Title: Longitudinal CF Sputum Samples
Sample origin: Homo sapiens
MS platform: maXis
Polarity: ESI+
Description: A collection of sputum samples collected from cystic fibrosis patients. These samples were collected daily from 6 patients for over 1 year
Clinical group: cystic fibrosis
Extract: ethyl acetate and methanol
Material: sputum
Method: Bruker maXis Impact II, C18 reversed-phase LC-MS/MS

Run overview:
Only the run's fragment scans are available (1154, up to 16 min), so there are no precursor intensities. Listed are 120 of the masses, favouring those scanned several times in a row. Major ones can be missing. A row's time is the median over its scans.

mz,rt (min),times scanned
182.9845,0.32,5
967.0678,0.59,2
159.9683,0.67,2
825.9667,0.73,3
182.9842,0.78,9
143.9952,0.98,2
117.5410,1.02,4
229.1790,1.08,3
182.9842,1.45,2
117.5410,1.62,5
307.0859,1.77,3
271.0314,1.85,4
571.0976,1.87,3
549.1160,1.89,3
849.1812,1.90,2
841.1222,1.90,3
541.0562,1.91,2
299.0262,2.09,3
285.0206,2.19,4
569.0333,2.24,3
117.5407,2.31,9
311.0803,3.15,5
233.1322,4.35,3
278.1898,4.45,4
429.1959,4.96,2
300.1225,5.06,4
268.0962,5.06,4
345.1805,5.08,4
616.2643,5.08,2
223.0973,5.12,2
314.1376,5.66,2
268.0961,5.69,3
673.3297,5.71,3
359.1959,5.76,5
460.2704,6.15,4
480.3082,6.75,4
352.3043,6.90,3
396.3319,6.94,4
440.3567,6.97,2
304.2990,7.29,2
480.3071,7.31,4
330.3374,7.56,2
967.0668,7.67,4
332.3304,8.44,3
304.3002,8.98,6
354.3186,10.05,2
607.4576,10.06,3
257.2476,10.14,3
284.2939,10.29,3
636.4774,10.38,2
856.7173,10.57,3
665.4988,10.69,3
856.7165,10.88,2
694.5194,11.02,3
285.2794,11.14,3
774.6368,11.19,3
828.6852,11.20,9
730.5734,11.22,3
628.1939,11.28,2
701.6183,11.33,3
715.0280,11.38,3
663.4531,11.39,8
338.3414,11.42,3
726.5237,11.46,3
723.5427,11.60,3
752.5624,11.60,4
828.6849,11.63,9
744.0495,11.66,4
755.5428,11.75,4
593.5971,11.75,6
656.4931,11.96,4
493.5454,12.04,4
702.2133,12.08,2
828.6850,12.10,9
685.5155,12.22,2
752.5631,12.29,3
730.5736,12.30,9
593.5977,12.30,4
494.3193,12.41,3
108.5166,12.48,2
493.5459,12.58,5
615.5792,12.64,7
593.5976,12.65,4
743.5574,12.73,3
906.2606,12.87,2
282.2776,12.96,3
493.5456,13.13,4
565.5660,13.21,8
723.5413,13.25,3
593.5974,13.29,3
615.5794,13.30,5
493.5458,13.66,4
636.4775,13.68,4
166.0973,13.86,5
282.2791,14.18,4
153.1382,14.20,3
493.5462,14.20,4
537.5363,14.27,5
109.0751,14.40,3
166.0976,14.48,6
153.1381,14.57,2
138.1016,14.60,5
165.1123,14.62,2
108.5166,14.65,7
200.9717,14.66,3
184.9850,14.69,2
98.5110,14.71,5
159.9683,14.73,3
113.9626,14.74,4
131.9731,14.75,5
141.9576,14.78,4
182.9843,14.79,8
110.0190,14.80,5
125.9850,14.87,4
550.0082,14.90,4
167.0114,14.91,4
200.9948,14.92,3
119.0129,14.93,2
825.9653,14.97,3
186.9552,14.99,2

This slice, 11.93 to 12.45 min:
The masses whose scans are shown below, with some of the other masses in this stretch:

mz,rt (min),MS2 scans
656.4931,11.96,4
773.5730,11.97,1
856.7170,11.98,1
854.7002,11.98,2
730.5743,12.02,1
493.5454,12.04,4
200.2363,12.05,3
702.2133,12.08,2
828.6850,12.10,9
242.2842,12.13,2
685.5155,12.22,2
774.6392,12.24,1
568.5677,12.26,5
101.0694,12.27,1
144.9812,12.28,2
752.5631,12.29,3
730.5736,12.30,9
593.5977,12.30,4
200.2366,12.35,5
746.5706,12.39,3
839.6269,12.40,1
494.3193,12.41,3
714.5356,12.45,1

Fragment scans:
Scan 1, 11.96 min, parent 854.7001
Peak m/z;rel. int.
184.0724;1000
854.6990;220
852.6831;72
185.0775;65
[M+H]+ of PC O-42:3, C50H96NO7P (rule-based lipid annotation).
Peaks: m/z 184.0724 C5H15NO4P+; m/z 854.6990 C50H97NO7P+ precursor

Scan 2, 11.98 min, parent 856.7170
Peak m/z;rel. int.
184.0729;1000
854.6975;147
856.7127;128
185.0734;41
[M+H]+ of PC O-42:2, C50H98NO7P (rule-based lipid annotation).
Peaks: m/z 184.0729 C5H15NO4P+; m/z 856.7127 C50H99NO7P+ precursor

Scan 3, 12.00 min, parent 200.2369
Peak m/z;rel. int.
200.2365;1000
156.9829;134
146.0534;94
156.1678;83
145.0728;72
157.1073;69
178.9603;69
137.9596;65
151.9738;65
Ion formula probably C13H30N+.

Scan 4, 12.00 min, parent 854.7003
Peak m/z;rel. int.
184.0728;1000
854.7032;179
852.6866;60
[M+H]+ of PC O-42:3, C50H96NO7P (rule-based lipid annotation). Only the total of carbons and double bonds is known.
Peaks: m/z 184.0728 C5H15NO4P+; m/z 854.7032 C50H97NO7P+ precursor

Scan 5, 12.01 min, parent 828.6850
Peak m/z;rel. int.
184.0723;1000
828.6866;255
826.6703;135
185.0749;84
[M+H]+ of PC O-40:2, C48H94NO7P (rule-based lipid annotation).
Peaks: m/z 184.0723 C5H15NO4P+; m/z 828.6866 C48H95NO7P+ precursor

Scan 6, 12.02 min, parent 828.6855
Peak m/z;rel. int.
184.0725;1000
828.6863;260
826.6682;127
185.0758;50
Lipid: PC O-40:2 (C48H94NO7P, [M+H]+). Sum composition; the individual chains are not resolved.
Peaks: m/z 184.0725 C5H15NO4P+; m/z 828.6863 C48H95NO7P+ precursor

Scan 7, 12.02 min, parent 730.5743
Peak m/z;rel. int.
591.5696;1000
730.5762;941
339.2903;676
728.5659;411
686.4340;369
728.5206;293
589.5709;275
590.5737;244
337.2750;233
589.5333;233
Ion formula probably C41H81NO7P+. Estimated probability 0.64.
Peaks: m/z 339.2903 C21H39O3+; m/z 589.5709 C36H78O3P+; m/z 591.5696 C39H75O3+; m/z 730.5762 C41H81NO7P+ precursor

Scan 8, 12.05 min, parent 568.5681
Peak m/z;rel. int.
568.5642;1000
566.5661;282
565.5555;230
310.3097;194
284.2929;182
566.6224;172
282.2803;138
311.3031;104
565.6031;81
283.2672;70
Unknown.

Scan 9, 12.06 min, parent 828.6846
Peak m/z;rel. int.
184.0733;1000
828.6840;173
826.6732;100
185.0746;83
Lipid: PC O-40:2 (C48H94NO7P, [M+H]+).
Peaks: m/z 184.0733 C5H15NO4P+; m/z 828.6840 C48H95NO7P+ precursor

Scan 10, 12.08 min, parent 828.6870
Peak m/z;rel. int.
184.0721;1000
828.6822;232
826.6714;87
ether phosphatidylcholine; PC O-40:2; C48H94NO7P; [M+H]+.
Peaks: m/z 184.0721 C5H15NO4P+; m/z 828.6822 C48H95NO7P+ precursor

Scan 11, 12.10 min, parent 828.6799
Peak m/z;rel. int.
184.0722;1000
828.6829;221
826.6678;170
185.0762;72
ether phosphatidylcholine; PC O-40:2; C48H94NO7P; [M+H]+.
Peaks: m/z 184.0722 C5H15NO4P+; m/z 828.6829 C48H95NO7P+ precursor

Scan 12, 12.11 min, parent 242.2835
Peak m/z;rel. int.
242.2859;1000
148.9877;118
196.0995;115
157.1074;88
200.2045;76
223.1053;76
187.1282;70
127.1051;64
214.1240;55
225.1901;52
Ion formula probably C16H36N+.

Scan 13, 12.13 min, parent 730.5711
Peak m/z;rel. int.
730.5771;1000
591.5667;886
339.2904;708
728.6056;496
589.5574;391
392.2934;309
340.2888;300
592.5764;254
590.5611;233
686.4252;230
Ion formula probably C41H81NO7P+. Estimated probability 0.64. Likely class: Glycerophospholipids.
Peaks: m/z 339.2904 C21H39O3+; m/z 589.5574 C39H73O3+; m/z 590.5611 C35H77NO3P+; m/z 730.5771 C41H81NO7P+ precursor

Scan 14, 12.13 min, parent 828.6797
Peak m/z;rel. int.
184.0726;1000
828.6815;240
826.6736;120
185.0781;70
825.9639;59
ether phosphatidylcholine; PC O-40:2; C48H94NO7P; [M+H]+.
Peaks: m/z 184.0726 C5H15NO4P+; m/z 828.6815 C48H95NO7P+ precursor

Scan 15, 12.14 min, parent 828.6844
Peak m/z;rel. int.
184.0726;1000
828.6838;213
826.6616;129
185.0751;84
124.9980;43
[M+H]+ of PC O-40:2, C48H94NO7P (rule-based lipid annotation).
Peaks: m/z 124.9980 C2H6O4P+; m/z 184.0726 C5H15NO4P+; m/z 828.6838 C48H95NO7P+ precursor

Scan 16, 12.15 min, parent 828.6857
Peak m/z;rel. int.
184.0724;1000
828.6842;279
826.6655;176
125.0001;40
Lipid: PC O-40:2 (C48H94NO7P, [M+H]+).
Peaks: m/z 125.0001 C2H6O4P+; m/z 184.0724 C5H15NO4P+; m/z 828.6842 C48H95NO7P+ precursor

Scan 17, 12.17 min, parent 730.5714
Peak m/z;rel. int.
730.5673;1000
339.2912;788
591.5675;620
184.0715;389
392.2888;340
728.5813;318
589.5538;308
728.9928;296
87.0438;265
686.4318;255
Ion formula probably C41H81NO7P+. Estimated probability 0.74. Likely class: Glycerophospholipids.
Peaks: m/z 87.0438 C4H7O2+; m/z 184.0715 C5H15NO4P+; m/z 392.2888 C20H43NO4P+; m/z 589.5538 C39H73O3+; m/z 591.5675 C39H75O3+; m/z 730.5673 C41H81NO7P+ precursor

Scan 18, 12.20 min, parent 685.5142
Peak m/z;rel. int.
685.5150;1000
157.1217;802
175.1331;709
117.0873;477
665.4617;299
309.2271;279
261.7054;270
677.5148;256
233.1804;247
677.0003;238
Ion formula probably C39H74O7P+. This ion alone may not settle the call.

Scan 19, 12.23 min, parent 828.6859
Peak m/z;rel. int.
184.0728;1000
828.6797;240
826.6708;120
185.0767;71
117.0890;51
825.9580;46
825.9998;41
ether phosphatidylcholine; PC O-40:2; C48H94NO7P; [M+H]+.
Peaks: m/z 184.0728 C5H15NO4P+; m/z 828.6797 C48H95NO7P+ precursor

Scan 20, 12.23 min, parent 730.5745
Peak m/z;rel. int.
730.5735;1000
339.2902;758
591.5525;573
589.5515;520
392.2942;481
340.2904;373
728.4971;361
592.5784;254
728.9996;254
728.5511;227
Ion formula C41H81NO7P+; adduct and structure open. Estimated probability 0.98.
Peaks: m/z 339.2902 C21H39O3+; m/z 589.5515 C39H73O3+; m/z 730.5735 C41H81NO7P+ precursor

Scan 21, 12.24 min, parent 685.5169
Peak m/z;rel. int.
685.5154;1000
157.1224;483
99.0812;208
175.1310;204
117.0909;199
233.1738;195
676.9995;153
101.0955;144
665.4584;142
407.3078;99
Ion formula probably C39H74O7P+. This ion alone may not settle the call. Estimated probability 0.62.
Peaks: m/z 99.0812 C6H11O+; m/z 101.0955 C6H13O+; m/z 117.0909 C6H13O2+; m/z 157.1224 C9H17O2+; m/z 175.1310 C9H19O3+; m/z 233.1738 C12H25O4+; m/z 685.5154 C39H74O7P+ precursor

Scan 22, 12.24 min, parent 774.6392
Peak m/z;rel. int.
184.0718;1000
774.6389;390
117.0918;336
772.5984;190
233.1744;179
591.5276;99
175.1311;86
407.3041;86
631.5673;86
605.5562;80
Level 3: PC O-36:1 | C44H88NO7P | [M+H]+.
Peaks: m/z 117.0918 C6H13O2+; m/z 175.1311 C9H19O3+; m/z 184.0718 C5H15NO4P+; m/z 233.1744 C12H25O4+; m/z 591.5276 C38H71O4+; m/z 605.5562 C36H78O4P+; m/z 631.5673 C41H75O4+; m/z 774.6389 C44H89NO7P+ precursor

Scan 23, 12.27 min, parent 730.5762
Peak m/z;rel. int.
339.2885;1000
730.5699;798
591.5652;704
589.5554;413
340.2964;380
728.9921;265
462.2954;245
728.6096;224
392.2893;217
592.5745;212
Ion formula probably C41H81NO7P+. Estimated probability 0.84. Likely class: Glycerophospholipids.
Peaks: m/z 339.2885 C21H39O3+; m/z 392.2893 C20H43NO4P+; m/z 462.2954 C23H45NO6P+; m/z 589.5554 C39H73O3+; m/z 730.5699 C41H81NO7P+ precursor

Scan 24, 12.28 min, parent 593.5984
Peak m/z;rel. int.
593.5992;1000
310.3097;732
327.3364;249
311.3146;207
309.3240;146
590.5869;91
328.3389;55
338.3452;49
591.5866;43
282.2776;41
[M+H]+ of C38H76N2O2; a weak lead is CCCCCCCCCCCCCCCCCC(=O)NCCNC(=O)CCCCCCCCCCCCCCCCC or something close to it. Estimated probability 0.52.
Peaks: m/z 282.2776 C18H36NO+; m/z 309.3240 C20H41N2+; m/z 310.3097 C20H40NO+; m/z 327.3364 C20H43N2O+; m/z 593.5992 C38H77N2O2+ precursor
Possible structures for C38H76N2O2 [M+H]+ (probability): CCCCCCCCCCCCCCCCCC(=O)NCCNC(=O)CCCCCCCCCCCCCCCCC (0.49); none of these (0.51)

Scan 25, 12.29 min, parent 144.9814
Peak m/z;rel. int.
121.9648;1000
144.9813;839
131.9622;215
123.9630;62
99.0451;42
Reads as inorganic or metal-containing ion. Estimated probability 0.80.

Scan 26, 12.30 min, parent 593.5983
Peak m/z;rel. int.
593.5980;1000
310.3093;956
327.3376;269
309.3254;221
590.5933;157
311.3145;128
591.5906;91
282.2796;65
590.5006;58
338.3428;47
[M+H]+ of C38H76N2O2; a weak lead is CCCCCCCCCCCCCCCCCC(=O)NCCNC(=O)CCCCCCCCCCCCCCCCC or something close to it. Estimated probability 0.52.
Peaks: m/z 282.2796 C18H36NO+; m/z 309.3254 C20H41N2+; m/z 310.3093 C20H40NO+; m/z 327.3376 C20H43N2O+; m/z 338.3428 C22H44NO+; m/z 593.5980 C38H77N2O2+ precursor
Possible structures for C38H76N2O2 [M+H]+ (probability): CCCCCCCCCCCCCCCCCC(=O)NCCNC(=O)CCCCCCCCCCCCCCCCC (0.48); none of these (0.52)

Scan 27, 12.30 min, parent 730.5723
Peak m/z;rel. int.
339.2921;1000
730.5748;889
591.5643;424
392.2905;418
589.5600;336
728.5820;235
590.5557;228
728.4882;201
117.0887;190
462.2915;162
Ion formula probably C41H81NO7P+. Estimated probability 0.74.

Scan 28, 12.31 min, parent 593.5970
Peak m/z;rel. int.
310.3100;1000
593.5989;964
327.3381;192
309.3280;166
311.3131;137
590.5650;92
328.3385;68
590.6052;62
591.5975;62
[M+H]+ of C38H76N2O2; a weak lead is CCCCCCCCCCCCCCCCCC(=O)NCCNC(=O)CCCCCCCCCCCCCCCCC or something close to it. Estimated probability 0.52.
Peaks: m/z 309.3280 C20H41N2+; m/z 310.3100 C20H40NO+; m/z 327.3381 C20H43N2O+; m/z 593.5989 C38H77N2O2+ precursor
Possible structures for C38H76N2O2 [M+H]+ (probability): CCCCCCCCCCCCCCCCCC(=O)NCCNC(=O)CCCCCCCCCCCCCCCCC (0.49); none of these (0.51)

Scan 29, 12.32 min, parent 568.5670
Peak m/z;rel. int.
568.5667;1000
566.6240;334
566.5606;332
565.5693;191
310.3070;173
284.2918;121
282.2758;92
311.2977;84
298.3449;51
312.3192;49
Ion formula probably C36H74NO3+.

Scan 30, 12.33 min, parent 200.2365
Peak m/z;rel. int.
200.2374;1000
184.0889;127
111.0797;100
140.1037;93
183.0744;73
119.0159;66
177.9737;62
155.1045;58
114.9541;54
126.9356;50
Ion formula probably C13H30N+.

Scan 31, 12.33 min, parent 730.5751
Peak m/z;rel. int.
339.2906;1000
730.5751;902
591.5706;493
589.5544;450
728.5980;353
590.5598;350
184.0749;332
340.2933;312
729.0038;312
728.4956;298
Ion formula probably C41H81NO7P+. Estimated probability 0.74.
Peaks: m/z 184.0749 C12H10NO+; m/z 589.5544 C39H73O3+; m/z 590.5598 C35H77NO3P+; m/z 591.5706 C39H75O3+; m/z 730.5751 C41H81NO7P+ precursor

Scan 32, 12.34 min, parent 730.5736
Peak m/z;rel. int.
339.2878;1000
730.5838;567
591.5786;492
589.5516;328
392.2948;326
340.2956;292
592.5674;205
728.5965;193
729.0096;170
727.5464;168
Ion formula C41H81NO7P+; adduct and structure open. Estimated probability 0.95.
Peaks: m/z 339.2878 C21H39O3+; m/z 589.5516 C39H73O3+; m/z 592.5674 C38H74NO3+

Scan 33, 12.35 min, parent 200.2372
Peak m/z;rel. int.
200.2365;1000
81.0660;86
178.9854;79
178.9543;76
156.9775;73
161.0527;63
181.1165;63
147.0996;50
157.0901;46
Ion formula probably C13H30N+.

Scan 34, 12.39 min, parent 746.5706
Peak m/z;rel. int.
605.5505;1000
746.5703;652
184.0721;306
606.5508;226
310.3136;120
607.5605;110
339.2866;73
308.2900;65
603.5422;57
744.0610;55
Ion formula C41H81NO8P+; adduct and structure open. Estimated probability 0.99.
Peaks: m/z 184.0721 C5H15NO4P+; m/z 339.2866 C21H39O3+; m/z 605.5505 C39H73O4+; m/z 746.5703 C41H81NO8P+ precursor

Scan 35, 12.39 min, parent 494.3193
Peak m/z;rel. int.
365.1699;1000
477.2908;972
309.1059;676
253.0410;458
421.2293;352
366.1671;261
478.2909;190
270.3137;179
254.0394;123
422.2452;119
Mass differences fit NH3 to 477.2908. Formula candidates: C26H44N3O6+ 0.42.

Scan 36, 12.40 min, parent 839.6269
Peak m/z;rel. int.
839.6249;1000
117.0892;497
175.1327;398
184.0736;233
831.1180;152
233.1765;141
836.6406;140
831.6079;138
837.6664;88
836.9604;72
Ion formula probably C47H88N2O8P+.
Peaks: m/z 117.0892 C6H13O2+; m/z 175.1327 C9H19O3+; m/z 839.6249 C47H88N2O8P+ precursor

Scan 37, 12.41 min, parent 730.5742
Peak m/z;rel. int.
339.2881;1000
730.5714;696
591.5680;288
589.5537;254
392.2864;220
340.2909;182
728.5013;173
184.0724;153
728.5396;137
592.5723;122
Ion formula C41H81NO7P+; adduct and structure open. Estimated probability 0.98. Likely class: Glycerophospholipids.
Peaks: m/z 184.0724 C5H15NO4P+; m/z 339.2881 C21H39O3+; m/z 589.5537 C39H73O3+; m/z 591.5680 C39H75O3+; m/z 730.5714 C41H81NO7P+ precursor

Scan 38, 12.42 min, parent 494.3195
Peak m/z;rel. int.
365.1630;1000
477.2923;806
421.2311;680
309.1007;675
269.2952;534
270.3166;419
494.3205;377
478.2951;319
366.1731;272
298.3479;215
Mass differences fit NH3 to 477.2923.

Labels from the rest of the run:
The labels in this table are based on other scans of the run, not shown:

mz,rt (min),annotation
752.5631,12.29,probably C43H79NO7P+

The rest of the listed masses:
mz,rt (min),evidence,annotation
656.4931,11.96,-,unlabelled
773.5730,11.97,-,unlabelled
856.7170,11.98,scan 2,"PC O-42:2, C50H98NO7P [M+H]+"
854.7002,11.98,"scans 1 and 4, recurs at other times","PC O-42:3, C50H96NO7P [M+H]+ (perhaps background, or a peak's tail)"
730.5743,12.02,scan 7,tentatively C41H81NO7P+
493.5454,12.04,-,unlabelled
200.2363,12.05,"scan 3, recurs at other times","tentatively C13H30N+ (perhaps background, or a peak's tail)"
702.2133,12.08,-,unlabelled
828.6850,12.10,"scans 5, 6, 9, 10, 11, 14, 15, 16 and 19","PC O-40:2, C48H94NO7P [M+H]+"
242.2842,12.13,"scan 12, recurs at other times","tentatively C16H36N+ (perhaps background, or a peak's tail)"
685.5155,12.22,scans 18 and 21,tentatively C39H74O7P+
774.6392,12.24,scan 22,"PC O-36:1, C44H88NO7P [M+H]+"
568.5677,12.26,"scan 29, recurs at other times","tentatively C36H74NO3+ (perhaps background, or a peak's tail)"
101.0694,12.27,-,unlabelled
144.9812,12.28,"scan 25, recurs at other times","probably an inorganic or metal-containing ion (perhaps background, or a peak's tail)"
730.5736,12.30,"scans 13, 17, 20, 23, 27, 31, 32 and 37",tentatively C41H81NO7P+
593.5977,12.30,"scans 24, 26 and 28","tentatively CCCCCCCCCCCCCCCCCC(=O)NCCNC(=O)CCCCCCCCCCCCCCCCC or an isomer, C38H76N2O2 [M+H]+, usually a lab contaminant"
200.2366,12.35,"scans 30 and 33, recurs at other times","tentatively C13H30N+ (perhaps background, or a peak's tail)"
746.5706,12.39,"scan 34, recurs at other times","C41H81NO8P+ (perhaps background, or a peak's tail)"
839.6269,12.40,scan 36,tentatively C47H88N2O8P+
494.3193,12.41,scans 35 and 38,unlabelled
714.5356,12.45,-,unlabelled